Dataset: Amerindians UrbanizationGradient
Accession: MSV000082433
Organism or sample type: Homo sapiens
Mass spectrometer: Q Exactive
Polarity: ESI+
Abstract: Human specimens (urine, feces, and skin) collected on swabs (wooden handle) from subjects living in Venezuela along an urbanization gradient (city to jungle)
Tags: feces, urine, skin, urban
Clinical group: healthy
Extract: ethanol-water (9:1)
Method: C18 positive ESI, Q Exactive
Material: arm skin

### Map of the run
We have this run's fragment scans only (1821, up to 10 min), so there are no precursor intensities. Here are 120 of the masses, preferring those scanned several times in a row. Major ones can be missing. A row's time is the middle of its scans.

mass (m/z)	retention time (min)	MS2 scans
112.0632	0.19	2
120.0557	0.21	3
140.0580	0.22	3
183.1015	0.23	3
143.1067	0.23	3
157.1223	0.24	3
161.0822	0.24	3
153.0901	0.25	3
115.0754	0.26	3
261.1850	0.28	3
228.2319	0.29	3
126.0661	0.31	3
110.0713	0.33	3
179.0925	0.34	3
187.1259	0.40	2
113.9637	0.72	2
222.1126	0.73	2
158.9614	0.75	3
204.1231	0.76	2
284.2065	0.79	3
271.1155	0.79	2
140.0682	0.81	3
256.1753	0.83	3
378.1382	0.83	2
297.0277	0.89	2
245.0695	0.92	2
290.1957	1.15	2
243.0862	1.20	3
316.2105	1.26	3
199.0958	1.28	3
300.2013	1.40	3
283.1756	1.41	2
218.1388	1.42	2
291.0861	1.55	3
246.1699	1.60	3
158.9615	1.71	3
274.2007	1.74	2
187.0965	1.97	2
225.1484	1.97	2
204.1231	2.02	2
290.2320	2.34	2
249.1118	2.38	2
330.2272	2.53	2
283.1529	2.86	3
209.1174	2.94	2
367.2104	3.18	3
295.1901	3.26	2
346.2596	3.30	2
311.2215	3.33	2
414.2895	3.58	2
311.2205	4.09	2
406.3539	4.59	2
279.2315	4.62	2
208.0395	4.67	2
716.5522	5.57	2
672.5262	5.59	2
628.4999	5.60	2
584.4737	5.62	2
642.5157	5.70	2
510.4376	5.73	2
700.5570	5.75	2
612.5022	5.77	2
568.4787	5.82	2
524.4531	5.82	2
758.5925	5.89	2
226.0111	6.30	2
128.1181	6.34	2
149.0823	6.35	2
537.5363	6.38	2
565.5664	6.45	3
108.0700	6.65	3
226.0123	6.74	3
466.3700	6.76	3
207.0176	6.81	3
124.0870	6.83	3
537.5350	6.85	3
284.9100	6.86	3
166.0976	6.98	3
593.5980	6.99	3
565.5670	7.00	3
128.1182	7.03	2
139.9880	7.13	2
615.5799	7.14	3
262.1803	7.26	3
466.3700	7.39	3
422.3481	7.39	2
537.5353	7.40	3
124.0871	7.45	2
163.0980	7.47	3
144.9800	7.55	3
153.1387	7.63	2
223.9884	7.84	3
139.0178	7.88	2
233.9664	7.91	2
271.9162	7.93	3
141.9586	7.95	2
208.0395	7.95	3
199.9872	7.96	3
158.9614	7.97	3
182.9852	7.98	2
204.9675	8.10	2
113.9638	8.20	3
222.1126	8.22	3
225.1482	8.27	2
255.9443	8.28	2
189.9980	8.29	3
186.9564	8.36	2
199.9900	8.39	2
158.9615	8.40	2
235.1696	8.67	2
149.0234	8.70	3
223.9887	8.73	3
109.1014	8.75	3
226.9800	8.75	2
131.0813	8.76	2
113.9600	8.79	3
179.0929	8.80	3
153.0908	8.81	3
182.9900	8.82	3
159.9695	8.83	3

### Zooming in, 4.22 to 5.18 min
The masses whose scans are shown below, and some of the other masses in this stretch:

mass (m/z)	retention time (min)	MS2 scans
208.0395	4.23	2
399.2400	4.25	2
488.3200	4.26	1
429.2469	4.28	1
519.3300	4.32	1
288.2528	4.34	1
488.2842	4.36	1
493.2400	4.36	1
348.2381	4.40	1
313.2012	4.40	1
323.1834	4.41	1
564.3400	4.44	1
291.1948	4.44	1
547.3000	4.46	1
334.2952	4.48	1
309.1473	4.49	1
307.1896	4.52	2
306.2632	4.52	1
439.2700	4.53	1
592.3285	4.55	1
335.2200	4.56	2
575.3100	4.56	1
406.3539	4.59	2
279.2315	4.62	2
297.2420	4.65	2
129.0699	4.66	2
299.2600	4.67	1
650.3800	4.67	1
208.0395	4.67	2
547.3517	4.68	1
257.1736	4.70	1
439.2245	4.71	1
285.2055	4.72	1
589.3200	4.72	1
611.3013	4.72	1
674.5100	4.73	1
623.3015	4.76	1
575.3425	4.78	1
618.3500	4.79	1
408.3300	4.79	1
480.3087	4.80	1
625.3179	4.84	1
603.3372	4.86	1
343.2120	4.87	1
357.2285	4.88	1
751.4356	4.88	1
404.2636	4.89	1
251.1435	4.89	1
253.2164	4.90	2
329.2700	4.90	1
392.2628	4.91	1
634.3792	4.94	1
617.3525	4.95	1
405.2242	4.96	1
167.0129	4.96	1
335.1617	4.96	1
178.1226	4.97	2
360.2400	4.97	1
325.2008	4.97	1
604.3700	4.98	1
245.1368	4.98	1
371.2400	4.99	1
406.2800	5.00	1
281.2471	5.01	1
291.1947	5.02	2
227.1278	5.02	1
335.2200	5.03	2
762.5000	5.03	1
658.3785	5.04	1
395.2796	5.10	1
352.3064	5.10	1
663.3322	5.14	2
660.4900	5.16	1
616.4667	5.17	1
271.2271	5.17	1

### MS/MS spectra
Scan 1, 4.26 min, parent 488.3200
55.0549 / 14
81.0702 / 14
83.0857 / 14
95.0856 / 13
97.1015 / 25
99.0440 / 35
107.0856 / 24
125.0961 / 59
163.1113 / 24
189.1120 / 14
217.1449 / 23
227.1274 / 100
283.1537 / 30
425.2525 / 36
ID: Fragments: 425.2525 C23H37O7+, 227.1274 C12H19O4+, 125.0961 C8H13O+. Tentative composition C25H46NO8+.

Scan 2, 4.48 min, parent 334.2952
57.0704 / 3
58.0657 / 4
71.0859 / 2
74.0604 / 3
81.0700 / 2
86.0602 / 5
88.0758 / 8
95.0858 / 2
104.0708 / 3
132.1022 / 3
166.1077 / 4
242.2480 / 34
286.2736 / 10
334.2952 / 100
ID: Peaks explained: 286.2736 C17H36NO2+, 242.2480 C15H32NO+, 88.0758 C4H10NO+, 86.0602 C4H8NO+. The ion is C18H40NO4+. Likely class: Organonitrogen compounds.

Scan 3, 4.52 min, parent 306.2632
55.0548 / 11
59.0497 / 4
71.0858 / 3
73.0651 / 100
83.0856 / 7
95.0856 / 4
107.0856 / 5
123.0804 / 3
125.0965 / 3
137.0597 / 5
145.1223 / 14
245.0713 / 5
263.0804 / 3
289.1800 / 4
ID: Fragment formulas: 145.1223 C8H17O2+, 73.0651 C4H9O+, 55.0548 C4H7+. The ion is C16H36NO4+.
Structure candidates for C16H32O4 [M+NH4]+, most likely first: 1,6,11,16-tetraoxacycloicosane, C1CCOCCCCOCCCCOCCCCOC1, p=34%; other, p=66%

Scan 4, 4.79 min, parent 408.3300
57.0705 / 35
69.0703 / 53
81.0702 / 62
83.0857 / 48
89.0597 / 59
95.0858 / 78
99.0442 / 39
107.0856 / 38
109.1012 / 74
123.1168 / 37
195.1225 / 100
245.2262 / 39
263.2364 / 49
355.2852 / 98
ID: Assigned ions: 355.2852 C21H39O4+, 195.1225 C8H19O5+, 109.1012 C8H13+, 95.0858 C7H11+, 81.0702 C6H9+, 69.0703 C5H9+. C21H46NO6+; most likely C21H42O6 as [M+NH4]+. No structure assigned.

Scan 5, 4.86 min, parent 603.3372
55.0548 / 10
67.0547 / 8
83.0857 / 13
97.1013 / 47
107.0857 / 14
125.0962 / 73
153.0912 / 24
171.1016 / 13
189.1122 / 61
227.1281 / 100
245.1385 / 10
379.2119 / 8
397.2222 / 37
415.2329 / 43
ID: Tentative composition C30H51O12+.

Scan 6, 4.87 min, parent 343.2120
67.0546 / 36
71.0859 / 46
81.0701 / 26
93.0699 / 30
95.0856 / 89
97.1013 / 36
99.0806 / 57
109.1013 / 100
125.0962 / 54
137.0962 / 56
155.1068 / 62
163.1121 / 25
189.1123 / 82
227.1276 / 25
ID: The ion is C18H31O6+.

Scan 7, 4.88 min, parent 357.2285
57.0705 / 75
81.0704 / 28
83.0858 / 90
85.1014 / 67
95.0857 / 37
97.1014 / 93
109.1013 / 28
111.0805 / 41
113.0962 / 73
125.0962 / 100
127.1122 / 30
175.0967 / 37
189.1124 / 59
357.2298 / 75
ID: Candidate ion formulas, none certain: C19H33O6+, score 0.47; C20H29N4O2+, score 0.08. Low-mass fragments fit 97.1014 C7H13+, 95.0857 C7H11+, 85.1014 C6H13+, 83.0858 C6H11+, 57.0705 C4H9+.

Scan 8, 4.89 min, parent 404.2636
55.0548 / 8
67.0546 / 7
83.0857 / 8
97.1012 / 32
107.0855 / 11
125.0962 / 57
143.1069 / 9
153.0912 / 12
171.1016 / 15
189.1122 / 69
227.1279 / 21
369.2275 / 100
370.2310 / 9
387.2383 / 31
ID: C20H38NO7+; most likely C20H34O7 as [M+NH4]+. No structure assigned.

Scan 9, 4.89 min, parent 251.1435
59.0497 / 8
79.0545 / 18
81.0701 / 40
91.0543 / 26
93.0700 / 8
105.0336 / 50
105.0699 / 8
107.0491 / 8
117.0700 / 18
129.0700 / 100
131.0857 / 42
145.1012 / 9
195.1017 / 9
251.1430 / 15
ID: The ion is C18H19O+.

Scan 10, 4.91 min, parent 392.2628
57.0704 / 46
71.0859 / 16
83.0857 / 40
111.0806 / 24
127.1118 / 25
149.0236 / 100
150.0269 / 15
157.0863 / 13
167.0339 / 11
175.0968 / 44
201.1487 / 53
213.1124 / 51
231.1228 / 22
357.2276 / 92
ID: Fragment formulas: 357.2276 C19H33O6+, 213.1124 C11H17O4+, 201.1487 C11H21O3+, 149.0236 C8H5O3+. Tentative composition C19H38NO7+.

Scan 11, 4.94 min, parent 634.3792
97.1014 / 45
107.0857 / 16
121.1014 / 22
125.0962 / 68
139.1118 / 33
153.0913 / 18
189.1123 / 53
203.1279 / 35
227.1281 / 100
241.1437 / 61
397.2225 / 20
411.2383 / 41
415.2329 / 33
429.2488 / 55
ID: Tentative composition C31H56NO12+.

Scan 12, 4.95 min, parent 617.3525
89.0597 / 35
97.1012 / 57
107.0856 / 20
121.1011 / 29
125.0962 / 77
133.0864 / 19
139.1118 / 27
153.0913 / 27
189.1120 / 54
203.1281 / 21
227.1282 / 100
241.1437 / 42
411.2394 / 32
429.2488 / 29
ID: Peaks explained: 227.1282 C12H19O4+, 125.0962 C8H13O+, 97.1012 C7H13+. Tentative composition C31H53O12+.

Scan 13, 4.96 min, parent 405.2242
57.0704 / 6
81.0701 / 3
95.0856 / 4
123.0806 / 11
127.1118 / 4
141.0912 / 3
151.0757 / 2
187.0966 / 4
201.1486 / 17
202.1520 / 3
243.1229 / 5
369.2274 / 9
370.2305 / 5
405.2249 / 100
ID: Tentative composition C21H34NaO6+. Another ion of the same compound would help confirm this.

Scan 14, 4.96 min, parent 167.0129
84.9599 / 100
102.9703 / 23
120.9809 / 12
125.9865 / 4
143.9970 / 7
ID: Likely inorganic or metal-containing ion.

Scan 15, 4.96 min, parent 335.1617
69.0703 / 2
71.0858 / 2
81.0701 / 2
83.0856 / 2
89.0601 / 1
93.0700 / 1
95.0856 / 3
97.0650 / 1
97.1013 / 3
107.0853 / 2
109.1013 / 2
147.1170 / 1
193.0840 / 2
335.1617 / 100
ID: The ion is C20H24NaO3+. Another ion of the same compound would help confirm this.

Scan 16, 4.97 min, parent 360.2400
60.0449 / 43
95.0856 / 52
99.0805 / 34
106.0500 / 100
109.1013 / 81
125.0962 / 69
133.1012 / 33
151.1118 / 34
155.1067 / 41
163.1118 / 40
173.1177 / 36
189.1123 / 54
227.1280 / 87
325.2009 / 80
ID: C18H34NO6+; most likely C18H33NO6 as [M+H]+. No structure assigned.
Structure candidates for C18H33NO6 [M+H]+, most likely first: O=C(O)CCCCCCCCCCCCCC(=O)NC(CO)C(=O)O (in silico), p=13%; other, p=87%

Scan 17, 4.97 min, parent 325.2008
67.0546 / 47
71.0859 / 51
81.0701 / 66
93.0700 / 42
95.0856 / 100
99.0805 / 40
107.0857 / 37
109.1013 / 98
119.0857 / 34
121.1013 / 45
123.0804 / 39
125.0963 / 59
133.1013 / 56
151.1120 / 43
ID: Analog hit: FA 18:3;O2 | [M+H-H2O]+ | delta +31.9898 | +O2. Ion formula C18H29O5+. Suggests two more oxygens. The formula is firmer than the structure.

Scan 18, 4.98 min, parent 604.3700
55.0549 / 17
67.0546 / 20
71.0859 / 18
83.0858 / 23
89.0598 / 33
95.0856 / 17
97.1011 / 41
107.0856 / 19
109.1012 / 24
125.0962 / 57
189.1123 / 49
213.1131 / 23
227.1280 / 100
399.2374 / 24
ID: Tentative composition C30H54NO11+.

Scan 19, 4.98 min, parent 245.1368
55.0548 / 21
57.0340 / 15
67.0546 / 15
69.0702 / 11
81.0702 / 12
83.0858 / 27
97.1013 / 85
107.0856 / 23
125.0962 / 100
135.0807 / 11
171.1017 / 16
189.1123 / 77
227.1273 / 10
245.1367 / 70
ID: Candidate ion formulas, none certain: C10H22NaO5+, score 0.13. Mass differences fit H2O to 227.1273. Low-mass fragments fit 125.0962 C8H13O+, 107.0856 C8H11+, 97.1013 C7H13+, 83.0858 C6H11+, 55.0548 C4H7+.

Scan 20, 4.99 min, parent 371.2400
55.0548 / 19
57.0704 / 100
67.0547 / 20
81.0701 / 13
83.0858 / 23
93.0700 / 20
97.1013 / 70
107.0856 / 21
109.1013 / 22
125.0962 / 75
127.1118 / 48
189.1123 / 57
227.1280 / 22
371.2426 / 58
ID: Tentative composition C20H35O6+.

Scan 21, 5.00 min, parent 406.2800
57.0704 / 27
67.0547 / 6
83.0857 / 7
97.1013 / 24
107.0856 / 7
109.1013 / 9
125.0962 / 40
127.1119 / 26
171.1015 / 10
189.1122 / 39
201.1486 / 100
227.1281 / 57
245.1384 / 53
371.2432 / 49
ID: Tentative composition C20H40NO7+.

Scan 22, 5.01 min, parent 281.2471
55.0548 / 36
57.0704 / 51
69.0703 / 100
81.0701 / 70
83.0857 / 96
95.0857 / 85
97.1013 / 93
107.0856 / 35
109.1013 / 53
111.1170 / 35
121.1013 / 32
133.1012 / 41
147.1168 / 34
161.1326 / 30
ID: Assigned ions: 97.1013 C7H13+, 95.0857 C7H11+, 83.0857 C6H11+, 69.0703 C5H9+. The ion is C18H33O2+. Likely class: Fatty Acyls.

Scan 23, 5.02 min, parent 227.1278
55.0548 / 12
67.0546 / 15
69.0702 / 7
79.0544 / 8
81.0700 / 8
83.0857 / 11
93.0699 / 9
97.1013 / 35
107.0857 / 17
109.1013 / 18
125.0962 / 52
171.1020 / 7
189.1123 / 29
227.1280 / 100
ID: Fragment formulas: 189.1123 C9H17O4+, 125.0962 C8H13O+, 109.1013 C8H13+, 97.1013 C7H13+. The ion is C12H19O4+. May be an in-source fragment.

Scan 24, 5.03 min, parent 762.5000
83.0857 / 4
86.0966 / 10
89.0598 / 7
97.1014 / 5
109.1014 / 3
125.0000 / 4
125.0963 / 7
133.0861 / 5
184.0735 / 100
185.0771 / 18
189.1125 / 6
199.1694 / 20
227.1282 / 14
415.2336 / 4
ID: Low-mass fragments fit 125.0963 C8H13O+, 97.1014 C7H13+, 89.0598 C4H9O2+, 86.0966 C5H12N+.

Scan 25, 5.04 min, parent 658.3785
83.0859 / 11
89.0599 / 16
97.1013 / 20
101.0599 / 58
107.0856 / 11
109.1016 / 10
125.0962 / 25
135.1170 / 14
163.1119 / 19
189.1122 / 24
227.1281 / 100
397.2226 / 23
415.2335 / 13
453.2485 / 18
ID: Candidate ion formulas, none certain: C33H56NO12+, score 0.53. Top candidate: [M+NH4]+ of C33H52O12. Assuming C33H56NO12+: peaks explained: 227.1281 C12H19O4+, 125.0962 C8H13O+, 101.0599 C5H9O2+.

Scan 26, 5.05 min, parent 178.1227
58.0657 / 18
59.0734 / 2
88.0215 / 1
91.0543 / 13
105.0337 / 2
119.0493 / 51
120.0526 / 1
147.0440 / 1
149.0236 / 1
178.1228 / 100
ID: The ion is C11H16NO+. Likely class: Benzene and substituted derivatives.
Structure candidates for C11H16NO [M]+, most likely first: (3-formylphenyl)methyl-trimethylazanium, C[N+](C)(C)Cc1cccc(C=O)c1, p=31%; (2-formylphenyl)methyl-trimethylazanium, C[N+](C)(C)Cc1ccccc1C=O, p=27%; trimethyl(phenacyl)azanium, C[N+](C)(C)CC(=O)c1ccccc1, p=16%; (4-formylphenyl)methyl-trimethylazanium, C[N+](C)(C)Cc1ccc(C=O)cc1, p=4%; other, p=22%

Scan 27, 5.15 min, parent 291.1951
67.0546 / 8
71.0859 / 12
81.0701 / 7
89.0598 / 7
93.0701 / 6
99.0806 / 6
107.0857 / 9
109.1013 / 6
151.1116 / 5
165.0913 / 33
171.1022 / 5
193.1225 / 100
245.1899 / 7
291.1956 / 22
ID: The ion is C18H27O3+.

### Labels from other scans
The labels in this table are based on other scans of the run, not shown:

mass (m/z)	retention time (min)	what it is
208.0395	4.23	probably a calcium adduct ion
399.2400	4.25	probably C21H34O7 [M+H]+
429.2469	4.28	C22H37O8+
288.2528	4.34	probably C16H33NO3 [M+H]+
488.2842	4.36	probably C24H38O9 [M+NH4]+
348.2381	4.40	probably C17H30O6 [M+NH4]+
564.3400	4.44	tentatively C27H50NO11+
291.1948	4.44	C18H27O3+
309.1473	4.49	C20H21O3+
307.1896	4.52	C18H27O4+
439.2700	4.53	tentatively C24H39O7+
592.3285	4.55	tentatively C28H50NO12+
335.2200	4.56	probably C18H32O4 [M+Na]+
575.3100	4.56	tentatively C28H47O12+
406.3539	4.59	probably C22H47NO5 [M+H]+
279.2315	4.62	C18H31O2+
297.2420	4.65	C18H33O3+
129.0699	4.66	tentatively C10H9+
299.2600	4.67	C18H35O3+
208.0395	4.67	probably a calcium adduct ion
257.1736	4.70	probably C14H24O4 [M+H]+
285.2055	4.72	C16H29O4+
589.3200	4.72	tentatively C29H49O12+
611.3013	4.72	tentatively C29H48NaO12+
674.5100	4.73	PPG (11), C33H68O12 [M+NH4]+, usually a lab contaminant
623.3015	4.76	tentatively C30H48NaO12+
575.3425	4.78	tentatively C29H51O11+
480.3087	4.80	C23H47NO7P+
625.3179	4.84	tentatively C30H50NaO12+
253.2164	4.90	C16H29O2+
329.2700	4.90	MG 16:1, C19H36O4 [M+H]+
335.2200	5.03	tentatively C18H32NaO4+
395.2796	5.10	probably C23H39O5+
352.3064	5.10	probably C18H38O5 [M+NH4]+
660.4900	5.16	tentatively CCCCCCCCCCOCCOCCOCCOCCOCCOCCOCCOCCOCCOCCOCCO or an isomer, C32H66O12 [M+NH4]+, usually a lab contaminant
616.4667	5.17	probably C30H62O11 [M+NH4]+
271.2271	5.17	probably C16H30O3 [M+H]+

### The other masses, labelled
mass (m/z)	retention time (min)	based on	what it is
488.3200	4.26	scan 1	tentatively C25H46NO8+
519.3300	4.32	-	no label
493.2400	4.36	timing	probably [M+Na]+ of the molecule that gives 488.2842 (C24H38O9)
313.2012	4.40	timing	probably [M+H-H2O]+ of the molecule that gives 348.2381 (C17H30O6)
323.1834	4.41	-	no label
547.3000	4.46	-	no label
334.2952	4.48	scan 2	C18H40NO4+
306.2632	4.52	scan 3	C16H36NO4+
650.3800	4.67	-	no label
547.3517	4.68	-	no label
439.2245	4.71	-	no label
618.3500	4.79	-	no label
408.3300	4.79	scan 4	probably C21H42O6 [M+NH4]+
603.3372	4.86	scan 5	tentatively C30H51O12+
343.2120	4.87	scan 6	C18H31O6+
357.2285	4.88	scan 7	no label
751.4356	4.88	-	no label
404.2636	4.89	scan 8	probably C20H34O7 [M+NH4]+
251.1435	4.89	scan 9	C18H19O+
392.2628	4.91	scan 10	tentatively C19H38NO7+
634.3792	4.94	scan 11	tentatively C31H56NO12+
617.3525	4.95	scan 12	tentatively C31H53O12+
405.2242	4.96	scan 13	tentatively C21H34NaO6+
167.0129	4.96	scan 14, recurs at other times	probably an inorganic or metal-containing ion (perhaps background, or a peak's tail)
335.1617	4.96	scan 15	probably C20H24NaO3+
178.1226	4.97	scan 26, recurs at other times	C11H16NO+ (perhaps background, or a peak's tail)
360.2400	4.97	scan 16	probably C18H33NO6 [M+H]+
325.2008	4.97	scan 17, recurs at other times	C18H29O5+ (perhaps background, or a peak's tail)
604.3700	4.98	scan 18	tentatively C30H54NO11+
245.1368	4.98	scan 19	no label
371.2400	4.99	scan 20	tentatively C20H35O6+
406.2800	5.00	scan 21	tentatively C20H40NO7+
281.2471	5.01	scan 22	C18H33O2+
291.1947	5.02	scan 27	C18H27O3+
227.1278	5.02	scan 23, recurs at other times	C12H19O4+ (perhaps background, or a peak's tail)
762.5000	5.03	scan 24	no label
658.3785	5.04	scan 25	no label
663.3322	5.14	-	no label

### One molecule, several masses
- At 4.36 min, 2 masses probably come from one molecule, C24H38O9: 488.2842 [M+NH4]+ and 493.2400 [M+Na]+.
- At 4.40 min, 2 masses probably come from one molecule, C17H30O6: 348.2381 [M+NH4]+ and 313.2012 [M+H-H2O]+.